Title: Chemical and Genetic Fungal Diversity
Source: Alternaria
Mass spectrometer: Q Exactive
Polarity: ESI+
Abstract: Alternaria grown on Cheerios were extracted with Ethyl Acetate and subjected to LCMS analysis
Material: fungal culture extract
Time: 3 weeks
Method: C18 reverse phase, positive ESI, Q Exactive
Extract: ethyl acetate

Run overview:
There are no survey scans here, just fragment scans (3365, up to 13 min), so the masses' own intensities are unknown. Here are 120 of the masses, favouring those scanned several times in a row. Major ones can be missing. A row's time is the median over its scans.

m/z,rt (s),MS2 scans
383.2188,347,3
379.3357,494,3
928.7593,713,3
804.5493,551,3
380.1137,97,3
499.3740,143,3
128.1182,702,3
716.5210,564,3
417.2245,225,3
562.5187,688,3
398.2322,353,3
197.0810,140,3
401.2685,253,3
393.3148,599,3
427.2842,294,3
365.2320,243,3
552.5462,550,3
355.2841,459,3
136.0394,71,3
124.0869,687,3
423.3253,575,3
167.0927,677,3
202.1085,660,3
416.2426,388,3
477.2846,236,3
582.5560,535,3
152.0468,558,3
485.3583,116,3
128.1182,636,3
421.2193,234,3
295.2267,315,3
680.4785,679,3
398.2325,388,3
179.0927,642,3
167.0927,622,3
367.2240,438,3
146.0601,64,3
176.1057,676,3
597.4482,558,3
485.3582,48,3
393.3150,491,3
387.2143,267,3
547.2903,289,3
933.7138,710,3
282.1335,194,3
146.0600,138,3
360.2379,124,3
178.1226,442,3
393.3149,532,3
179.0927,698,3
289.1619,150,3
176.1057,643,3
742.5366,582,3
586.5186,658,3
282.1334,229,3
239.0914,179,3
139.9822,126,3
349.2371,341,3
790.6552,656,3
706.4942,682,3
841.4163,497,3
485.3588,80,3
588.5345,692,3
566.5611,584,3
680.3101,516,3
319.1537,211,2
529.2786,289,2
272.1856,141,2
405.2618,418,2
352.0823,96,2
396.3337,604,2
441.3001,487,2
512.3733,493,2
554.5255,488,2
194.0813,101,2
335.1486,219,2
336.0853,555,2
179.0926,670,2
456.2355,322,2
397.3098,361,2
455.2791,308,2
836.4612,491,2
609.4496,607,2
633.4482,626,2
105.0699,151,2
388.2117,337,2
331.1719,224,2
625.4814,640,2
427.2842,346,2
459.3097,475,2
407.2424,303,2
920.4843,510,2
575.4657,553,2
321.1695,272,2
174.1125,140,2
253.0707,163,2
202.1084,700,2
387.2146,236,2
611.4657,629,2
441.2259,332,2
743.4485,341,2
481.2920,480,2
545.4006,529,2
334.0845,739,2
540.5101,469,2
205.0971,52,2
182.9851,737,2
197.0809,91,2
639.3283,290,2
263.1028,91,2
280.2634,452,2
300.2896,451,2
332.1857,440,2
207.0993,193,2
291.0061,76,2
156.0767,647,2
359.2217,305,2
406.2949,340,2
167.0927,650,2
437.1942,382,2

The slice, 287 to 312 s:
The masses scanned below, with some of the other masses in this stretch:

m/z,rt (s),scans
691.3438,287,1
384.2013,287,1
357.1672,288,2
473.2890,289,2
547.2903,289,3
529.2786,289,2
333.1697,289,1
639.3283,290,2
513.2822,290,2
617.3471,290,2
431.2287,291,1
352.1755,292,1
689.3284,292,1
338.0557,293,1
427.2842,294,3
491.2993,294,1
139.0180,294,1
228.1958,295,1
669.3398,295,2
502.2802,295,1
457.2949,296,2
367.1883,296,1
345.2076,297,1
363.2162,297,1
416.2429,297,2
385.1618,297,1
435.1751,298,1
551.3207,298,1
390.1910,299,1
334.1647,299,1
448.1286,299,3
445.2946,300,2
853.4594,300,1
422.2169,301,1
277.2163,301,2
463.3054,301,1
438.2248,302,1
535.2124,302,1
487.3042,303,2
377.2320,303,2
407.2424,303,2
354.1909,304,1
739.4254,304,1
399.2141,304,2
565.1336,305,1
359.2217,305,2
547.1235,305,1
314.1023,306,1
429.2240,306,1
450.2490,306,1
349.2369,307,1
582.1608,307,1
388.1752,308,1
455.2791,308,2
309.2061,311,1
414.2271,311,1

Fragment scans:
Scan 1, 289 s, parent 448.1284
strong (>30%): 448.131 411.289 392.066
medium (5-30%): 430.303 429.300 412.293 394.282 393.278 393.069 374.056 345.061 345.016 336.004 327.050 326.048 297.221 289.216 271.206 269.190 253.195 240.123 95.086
Mass differences fit C4H8 to 392.066. By mass alone: 95.086 C7H11+. Formula: undetermined. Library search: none.

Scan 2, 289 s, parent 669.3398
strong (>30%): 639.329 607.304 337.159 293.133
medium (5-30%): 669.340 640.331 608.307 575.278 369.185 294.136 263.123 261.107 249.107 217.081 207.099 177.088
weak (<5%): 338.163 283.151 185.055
Best ion formula, uncertain: C24H46N12NaO9+.
Peaks:
669.340 = C24H46N12NaO9+ precursor
639.329 = C23H44N12NaO8+
607.304 = C22H40N12NaO7+
261.107 = C9H14N6NaO2+
249.107 = C8H14N6NaO2+
Candidates for C24H46N12O9 [M+Na]+, with the chance of each:
COCN(COC)c1nc(NCOCNc2nc(N(COC)COC)nc(N(COC)COC)n2)nc(N(COC)COC)n1 18%
none of these 82%

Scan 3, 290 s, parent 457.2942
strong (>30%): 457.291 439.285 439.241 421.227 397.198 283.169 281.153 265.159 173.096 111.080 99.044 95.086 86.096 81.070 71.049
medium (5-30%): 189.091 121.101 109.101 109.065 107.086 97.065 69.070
Mass differences fit H2O to 439.285. By mass alone: 121.101 C9H13+, 111.080 C7H11O+, 109.101 C8H13+, 109.065 C7H9O+, 107.086 C8H11+, 99.044 C5H7O2+, 97.065 C6H9O+, 95.086 C7H11+, 86.096 C5H12N+, 81.070 C6H9+, 71.049 C4H7O+, 69.070 C5H9+. Often a marker: 86.096 (leucine or isoleucine immonium); isomers are possible. Formula: undetermined. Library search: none.

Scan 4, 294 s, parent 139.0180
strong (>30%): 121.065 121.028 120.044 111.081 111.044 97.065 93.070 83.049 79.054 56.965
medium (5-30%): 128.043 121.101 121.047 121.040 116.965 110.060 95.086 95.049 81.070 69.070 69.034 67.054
Likely calcium adduct ion: CaC4H7N2O+. A better scan would help confirm this.

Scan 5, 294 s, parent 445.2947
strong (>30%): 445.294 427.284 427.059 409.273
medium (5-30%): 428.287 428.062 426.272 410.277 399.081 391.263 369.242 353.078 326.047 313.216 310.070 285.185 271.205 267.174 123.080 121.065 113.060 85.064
Ion C27H41O5+, likely [M+H]+ of C27H40O5; structure open.
Peaks:
445.294 = C27H41O5+ precursor
427.284 = C27H39O4+
409.273 = C27H37O3+
391.263 = C27H35O2+
369.242 = C24H33O3+
313.216 = C21H29O2+
285.185 = C19H25O2+
271.205 = C19H27O+
267.174 = C19H23O+
123.080 = C8H11O+
121.065 = C8H9O+
113.060 = C6H9O2+

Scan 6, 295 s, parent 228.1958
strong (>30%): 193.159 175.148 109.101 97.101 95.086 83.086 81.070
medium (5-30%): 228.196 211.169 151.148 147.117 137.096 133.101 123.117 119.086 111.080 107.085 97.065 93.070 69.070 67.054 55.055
The ion is C13H26NO2+. Likely class: Fatty Acyls.
Peaks:
228.196 = C13H26NO2+ precursor
211.169 = C13H23O2+
193.159 = C13H21O+
175.148 = C13H19+
151.148 = C11H19+
147.117 = C11H15+
133.101 = C10H13+
123.117 = C9H15+
119.086 = C9H11+
111.080 = C7H11O+
109.101 = C8H13+
107.085 = C8H11+
97.101 = C7H13+
97.065 = C6H9O+
95.086 = C7H11+
93.070 = C7H9+
83.086 = C6H11+
81.070 = C6H9+
69.070 = C5H9+
67.054 = C5H7+
55.055 = C4H7+

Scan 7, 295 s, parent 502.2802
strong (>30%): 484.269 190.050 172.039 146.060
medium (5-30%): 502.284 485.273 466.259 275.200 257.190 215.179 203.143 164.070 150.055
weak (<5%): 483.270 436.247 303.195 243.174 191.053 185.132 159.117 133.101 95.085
The ion is C28H40NO7+.
Peaks:
502.284 = C28H40NO7+ precursor
484.269 = C28H38NO6+
466.259 = C28H36NO5+
303.195 = C19H27O3+
275.200 = C18H27O2+
257.190 = C18H25O+
243.174 = C17H23O+
215.179 = C16H23+
203.143 = C14H19O+
190.050 = C10H8NO3+
185.132 = C14H17+
172.039 = C10H6NO2+
164.070 = C9H10NO2+
159.117 = C12H15+
150.055 = C8H8NO2+
146.060 = C9H8NO+

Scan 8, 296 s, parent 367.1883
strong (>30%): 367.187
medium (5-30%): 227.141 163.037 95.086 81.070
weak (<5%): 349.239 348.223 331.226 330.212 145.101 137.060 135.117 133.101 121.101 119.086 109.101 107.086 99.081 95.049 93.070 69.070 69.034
Ion C21H28NaO4+, likely [M+Na]+ of C21H28O4; structure open.
Peaks:
367.187 = C21H28NaO4+ precursor
227.141 = C14H20NaO+
163.037 = C7H8NaO3+
145.101 = C11H13+
137.060 = C8H9O2+
135.117 = C10H15+
133.101 = C10H13+
121.101 = C9H13+
119.086 = C9H11+
109.101 = C8H13+
107.086 = C8H11+
99.081 = C6H11O+
95.086 = C7H11+
95.049 = C6H7O+
93.070 = C7H9+
81.070 = C6H9+
69.070 = C5H9+
69.034 = C4H5O+
Candidates for C21H28O4 [M+Na]+, with the chance of each:
CC1CC2=C(CC3C(C)(CCC4C(C)(C)C=CC(=O)C43C)O2)C(=O)O1 4%
CC1CC(=O)C2=C(O1)OC1(C)CCC3C(C)(C)C=CC(=O)C3(C)C1C2 4%
CC(C=O)=CCCC(C)C1=CCC2(C)OC3=C(CC12)C(=O)CCC3O 3%
none of these 89%

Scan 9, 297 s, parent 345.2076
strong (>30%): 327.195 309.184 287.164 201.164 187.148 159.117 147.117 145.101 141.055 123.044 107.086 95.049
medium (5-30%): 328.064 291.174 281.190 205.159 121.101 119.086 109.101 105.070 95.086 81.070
Appears at about the same time as scan 8, and together they fit one molecule, C21H28O4, as [M+Na]+ there and [M+H]+ here. The ion is then C21H29O4+.
Peaks:
327.195 = C21H27O3+
309.184 = C21H25O2+
291.174 = C21H23O+
287.164 = C18H23O3+
281.190 = C20H25O+
205.159 = C14H21O+
201.164 = C15H21+
187.148 = C14H19+
159.117 = C12H15+
147.117 = C11H15+
145.101 = C11H13+
141.055 = C7H9O3+
123.044 = C7H7O2+
121.101 = C9H13+
119.086 = C9H11+
109.101 = C8H13+
107.086 = C8H11+
105.070 = C8H9+
95.086 = C7H11+
95.049 = C6H7O+
81.070 = C6H9+

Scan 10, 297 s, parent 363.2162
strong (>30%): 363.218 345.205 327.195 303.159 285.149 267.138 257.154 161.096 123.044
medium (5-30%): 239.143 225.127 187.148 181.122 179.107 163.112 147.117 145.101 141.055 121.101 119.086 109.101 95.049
The ion is C21H31O5+.
Peaks:
363.218 = C21H31O5+ precursor
345.205 = C21H29O4+
327.195 = C21H27O3+
303.159 = C18H23O4+
285.149 = C18H21O3+
267.138 = C18H19O2+
257.154 = C17H21O2+
187.148 = C14H19+
181.122 = C11H17O2+
179.107 = C11H15O2+
163.112 = C11H15O+
161.096 = C11H13O+
147.117 = C11H15+
145.101 = C11H13+
141.055 = C7H9O3+
123.044 = C7H7O2+
121.101 = C9H13+
119.086 = C9H11+
109.101 = C8H13+
95.049 = C6H7O+

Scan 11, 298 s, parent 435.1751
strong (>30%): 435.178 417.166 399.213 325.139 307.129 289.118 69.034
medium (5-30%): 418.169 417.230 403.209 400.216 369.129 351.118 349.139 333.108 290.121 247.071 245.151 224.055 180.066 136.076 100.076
Mass differences fit C6H10O4 to 289.118. By mass alone: 136.076 C8H10NO+, 100.076 C5H10NO+, 69.034 C4H5O+. Formula: undetermined. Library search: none.

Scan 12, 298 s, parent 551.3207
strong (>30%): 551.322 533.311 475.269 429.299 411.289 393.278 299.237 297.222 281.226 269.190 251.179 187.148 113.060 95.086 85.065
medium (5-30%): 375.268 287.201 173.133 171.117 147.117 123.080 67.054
The ion is C30H47O9+.
Peaks:
551.322 = C30H47O9+ precursor
533.311 = C30H45O8+
475.269 = C27H39O7+
429.299 = C27H41O4+
411.289 = C27H39O3+
393.278 = C27H37O2+
375.268 = C27H35O+
299.237 = C21H31O+
297.222 = C21H29O+
287.201 = C19H27O2+
281.226 = C21H29+
269.190 = C19H25O+
251.179 = C19H23+
187.148 = C14H19+
173.133 = C13H17+
171.117 = C13H15+
147.117 = C11H15+
123.080 = C8H11O+
113.060 = C6H9O2+
95.086 = C7H11+
85.065 = C5H9O+
67.054 = C5H7+

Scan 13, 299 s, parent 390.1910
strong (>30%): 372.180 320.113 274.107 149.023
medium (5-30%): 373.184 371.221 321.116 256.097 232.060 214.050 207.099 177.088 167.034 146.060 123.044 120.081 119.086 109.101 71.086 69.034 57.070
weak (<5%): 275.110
Ion C21H28NO6+, likely [M+H]+ of C21H27NO6; structure open.
Peaks:
372.180 = C21H26NO5+
320.113 = C16H18NO6+
274.107 = C15H16NO4+
256.097 = C15H14NO3+
232.060 = C12H10NO4+
214.050 = C12H8NO3+
167.034 = C8H7O4+
149.023 = C8H5O3+
146.060 = C9H8NO+
123.044 = C7H7O2+
120.081 = C8H10N+
119.086 = C9H11+
109.101 = C8H13+
71.086 = C5H11+
69.034 = C4H5O+
57.070 = C4H9+

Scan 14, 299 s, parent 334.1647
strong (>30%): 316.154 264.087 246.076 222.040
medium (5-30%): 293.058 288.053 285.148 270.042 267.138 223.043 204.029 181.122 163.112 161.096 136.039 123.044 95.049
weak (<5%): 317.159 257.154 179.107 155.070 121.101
Ion C18H24NO5+, likely [M+H]+ of C18H23NO5; structure open.
Peaks:
316.154 = C18H22NO4+
264.087 = C13H14NO5+
257.154 = C17H21O2+
246.076 = C13H12NO4+
222.040 = C10H8NO5+
204.029 = C10H6NO4+
181.122 = C11H17O2+
179.107 = C11H15O2+
163.112 = C11H15O+
161.096 = C11H13O+
155.070 = C8H11O3+
136.039 = C7H6NO2+
123.044 = C7H7O2+
121.101 = C9H13+
95.049 = C6H7O+

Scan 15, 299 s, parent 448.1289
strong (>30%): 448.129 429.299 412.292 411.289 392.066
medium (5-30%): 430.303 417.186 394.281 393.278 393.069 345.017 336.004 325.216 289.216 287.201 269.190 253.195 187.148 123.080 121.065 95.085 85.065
Mass differences fit C4H8 to 392.066. By mass alone: 123.080 C8H11O+, 121.065 C8H9O+, 95.085 C7H11+, 85.065 C5H9O+. Formula: undetermined. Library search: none.

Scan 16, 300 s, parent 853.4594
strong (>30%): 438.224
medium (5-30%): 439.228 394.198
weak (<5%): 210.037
Best ion formula, uncertain: C48H66N2NaO10+. This ion alone may not settle the call.
Peaks:
438.224 = C24H33NNaO5+
394.198 = C22H29NNaO4+

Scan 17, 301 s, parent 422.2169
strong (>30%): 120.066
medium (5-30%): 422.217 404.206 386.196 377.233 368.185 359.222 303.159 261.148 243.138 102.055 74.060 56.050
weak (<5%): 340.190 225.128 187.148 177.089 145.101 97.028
Ion C22H32NO7+, likely [M+H]+ of C22H31NO7; structure open.
Peaks:
422.217 = C22H32NO7+ precursor
404.206 = C22H30NO6+
386.196 = C22H28NO5+
368.185 = C22H26NO4+
303.159 = C18H23O4+
261.148 = C16H21O3+
243.138 = C16H19O2+
120.066 = C4H10NO3+
102.055 = C4H8NO2+
97.028 = C5H5O2+
74.060 = C3H8NO+
56.050 = C3H6N+

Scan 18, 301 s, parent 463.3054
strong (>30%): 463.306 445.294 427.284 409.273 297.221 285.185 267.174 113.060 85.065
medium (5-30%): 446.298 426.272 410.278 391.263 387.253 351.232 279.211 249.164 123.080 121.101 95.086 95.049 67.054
The ion is C27H43O6+.
Peaks:
463.306 = C27H43O6+ precursor
445.294 = C27H41O5+
427.284 = C27H39O4+
409.273 = C27H37O3+
391.263 = C27H35O2+
387.253 = C24H35O4+
351.232 = C24H31O2+
297.221 = C21H29O+
285.185 = C19H25O2+
249.164 = C19H21+
123.080 = C8H11O+
121.101 = C9H13+
113.060 = C6H9O2+
95.086 = C7H11+
95.049 = C6H7O+
85.065 = C5H9O+
67.054 = C5H7+

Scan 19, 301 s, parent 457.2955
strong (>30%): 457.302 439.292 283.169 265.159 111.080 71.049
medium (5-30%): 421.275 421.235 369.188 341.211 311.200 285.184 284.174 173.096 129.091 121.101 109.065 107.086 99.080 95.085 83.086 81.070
Mass differences fit 2 H2O to 421.275. By mass alone: 129.091 C7H13O2+, 121.101 C9H13+, 111.080 C7H11O+, 109.065 C7H9O+, 107.086 C8H11+, 99.080 C6H11O+, 95.085 C7H11+, 83.086 C6H11+, 81.070 C6H9+, 71.049 C4H7O+. Formula: undetermined. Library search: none.

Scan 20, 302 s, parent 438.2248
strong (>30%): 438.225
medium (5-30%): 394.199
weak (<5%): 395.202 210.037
Ion C24H33NNaO5+, likely [M+Na]+ of C24H33NO5; structure open.
Peaks:
438.225 = C24H33NNaO5+ precursor
394.199 = C22H29NNaO4+
210.037 = C7H9NNaO5+

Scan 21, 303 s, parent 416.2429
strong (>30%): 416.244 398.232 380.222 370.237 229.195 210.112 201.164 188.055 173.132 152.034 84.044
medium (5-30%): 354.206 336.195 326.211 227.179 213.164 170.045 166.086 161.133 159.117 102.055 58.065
Comes out with scan 20, and the two masses fit one molecule, C24H33NO5, as [M+Na]+ there and [M+H]+ here. So this ion is probably C24H34NO5+.
Peaks:
416.244 = C24H34NO5+ precursor
398.232 = C24H32NO4+
380.222 = C24H30NO3+
370.237 = C23H32NO3+
354.206 = C22H28NO3+
336.195 = C22H26NO2+
326.211 = C21H28NO2+
229.195 = C17H25+
227.179 = C17H23+
213.164 = C16H21+
210.112 = C11H16NO3+
201.164 = C15H21+
188.055 = C7H10NO5+
173.132 = C13H17+
170.045 = C7H8NO4+
166.086 = C9H12NO2+
161.133 = C12H17+
159.117 = C12H15+
152.034 = C7H6NO3+
102.055 = C4H8NO2+
84.044 = C4H6NO+
58.065 = C3H8N+

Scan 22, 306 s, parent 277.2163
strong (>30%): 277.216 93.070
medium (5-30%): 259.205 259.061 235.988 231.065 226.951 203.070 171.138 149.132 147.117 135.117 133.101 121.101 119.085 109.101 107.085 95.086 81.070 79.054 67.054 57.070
The ion is C18H29O2+.
Peaks:
277.216 = C18H29O2+ precursor
259.205 = C18H27O+
171.138 = C10H19O2+
149.132 = C11H17+
147.117 = C11H15+
135.117 = C10H15+
133.101 = C10H13+
121.101 = C9H13+
119.085 = C9H11+
109.101 = C8H13+
107.085 = C8H11+
95.086 = C7H11+
93.070 = C7H9+
81.070 = C6H9+
79.054 = C6H7+
67.054 = C5H7+
57.070 = C4H9+

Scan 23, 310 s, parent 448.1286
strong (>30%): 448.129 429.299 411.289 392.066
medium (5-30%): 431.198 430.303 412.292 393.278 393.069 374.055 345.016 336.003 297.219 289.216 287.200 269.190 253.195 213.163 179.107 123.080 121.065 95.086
Mass differences fit C4H8 to 392.066. By mass alone: 123.080 C8H11O+, 121.065 C8H9O+, 95.086 C7H11+. Formula: undetermined. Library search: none.

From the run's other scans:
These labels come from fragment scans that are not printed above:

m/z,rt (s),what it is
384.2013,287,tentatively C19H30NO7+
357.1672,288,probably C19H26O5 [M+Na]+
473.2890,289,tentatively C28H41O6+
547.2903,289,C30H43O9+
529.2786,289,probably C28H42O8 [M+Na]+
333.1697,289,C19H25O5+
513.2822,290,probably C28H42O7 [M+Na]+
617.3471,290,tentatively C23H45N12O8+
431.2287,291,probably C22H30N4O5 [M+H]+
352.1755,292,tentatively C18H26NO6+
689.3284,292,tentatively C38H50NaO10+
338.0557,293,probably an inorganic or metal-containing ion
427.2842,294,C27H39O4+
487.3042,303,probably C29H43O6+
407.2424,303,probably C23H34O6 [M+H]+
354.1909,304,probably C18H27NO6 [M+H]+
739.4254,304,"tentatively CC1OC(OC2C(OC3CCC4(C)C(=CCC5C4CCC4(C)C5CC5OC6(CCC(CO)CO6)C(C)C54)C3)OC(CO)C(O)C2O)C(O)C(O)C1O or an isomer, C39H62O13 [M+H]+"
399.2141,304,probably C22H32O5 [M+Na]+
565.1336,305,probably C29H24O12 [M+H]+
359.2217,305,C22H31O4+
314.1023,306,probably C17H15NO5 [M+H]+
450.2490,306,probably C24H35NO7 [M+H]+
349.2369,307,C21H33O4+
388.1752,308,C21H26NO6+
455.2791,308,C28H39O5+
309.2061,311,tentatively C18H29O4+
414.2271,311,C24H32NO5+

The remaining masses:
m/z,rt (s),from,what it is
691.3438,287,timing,probably [2M+Na]+ of the molecule that gives 357.1672 (C19H26O5)
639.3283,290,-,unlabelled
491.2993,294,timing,probably [M+H]+ of the molecule that gives 513.2822 (C28H42O7)
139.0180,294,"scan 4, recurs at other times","probably a calcium adduct ion (perhaps background, or a peak's tail)"
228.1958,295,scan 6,C13H26NO2+
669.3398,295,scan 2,tentatively C24H46N12NaO9+
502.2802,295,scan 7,C28H40NO7+
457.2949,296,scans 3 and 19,unlabelled
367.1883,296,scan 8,probably C21H28O4 [M+Na]+
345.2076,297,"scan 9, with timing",probably [M+H]+ of the molecule that gives 367.1883 (C21H28O4)
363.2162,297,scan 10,C21H31O5+
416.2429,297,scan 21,probably C24H33NO5 [M+H]+
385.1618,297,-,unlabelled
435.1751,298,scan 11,unlabelled
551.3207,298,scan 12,C30H47O9+
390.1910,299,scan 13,probably C21H27NO6 [M+H]+
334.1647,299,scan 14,probably C18H23NO5 [M+H]+
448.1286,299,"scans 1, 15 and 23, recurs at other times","unlabelled (perhaps background, or a peak's tail)"
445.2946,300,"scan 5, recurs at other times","probably C27H40O5 [M+H]+ (perhaps background, or a peak's tail)"
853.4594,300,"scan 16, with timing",probably [2M+Na]+ of the molecule that gives 416.2429 (C24H33NO5)
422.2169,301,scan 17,probably C22H31NO7 [M+H]+
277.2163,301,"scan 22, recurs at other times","C18H29O2+ (perhaps background, or a peak's tail)"
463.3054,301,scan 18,C27H43O6+
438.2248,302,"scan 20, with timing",probably [M+Na]+ of the molecule that gives 416.2429 (C24H33NO5)
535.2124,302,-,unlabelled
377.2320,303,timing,probably [M+H]+ of the molecule that gives 399.2141 (C22H32O5)
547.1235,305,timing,probably [M+H-H2O]+ of the molecule that gives 565.1336 (C29H24O12)
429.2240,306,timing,probably [M+Na]+ of the molecule that gives 407.2424 (C23H34O6)
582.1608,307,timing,probably [M+NH4]+ of the molecule that gives 565.1336 (C29H24O12)

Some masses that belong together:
- At 288 s, 2 masses probably come from one molecule, C19H26O5: 357.1672 [M+Na]+ and 691.3438 [2M+Na]+.
- At 290 s, 2 masses probably come from one molecule, C28H42O7: 513.2822 [M+Na]+ and 491.2993 [M+H]+.
- At 296 s, 2 masses probably come from one molecule, C21H28O4: 367.1883 [M+Na]+ and 345.2076 [M+H]+.
- At 297 s, 3 masses probably come from one molecule, C24H33NO5: 416.2429 [M+H]+, 438.2248 [M+Na]+ and 853.4594 [2M+Na]+.
- At 303 s, 2 masses probably come from one molecule, C23H34O6: 407.2424 [M+H]+ and 429.2240 [M+Na]+.
- At 304 s, 2 masses probably come from one molecule, C22H32O5: 399.2141 [M+Na]+ and 377.2320 [M+H]+.
- At 305 s, 3 masses probably come from one molecule, C29H24O12: 565.1336 [M+H]+, 582.1608 [M+NH4]+ and 547.1235 [M+H-H2O]+.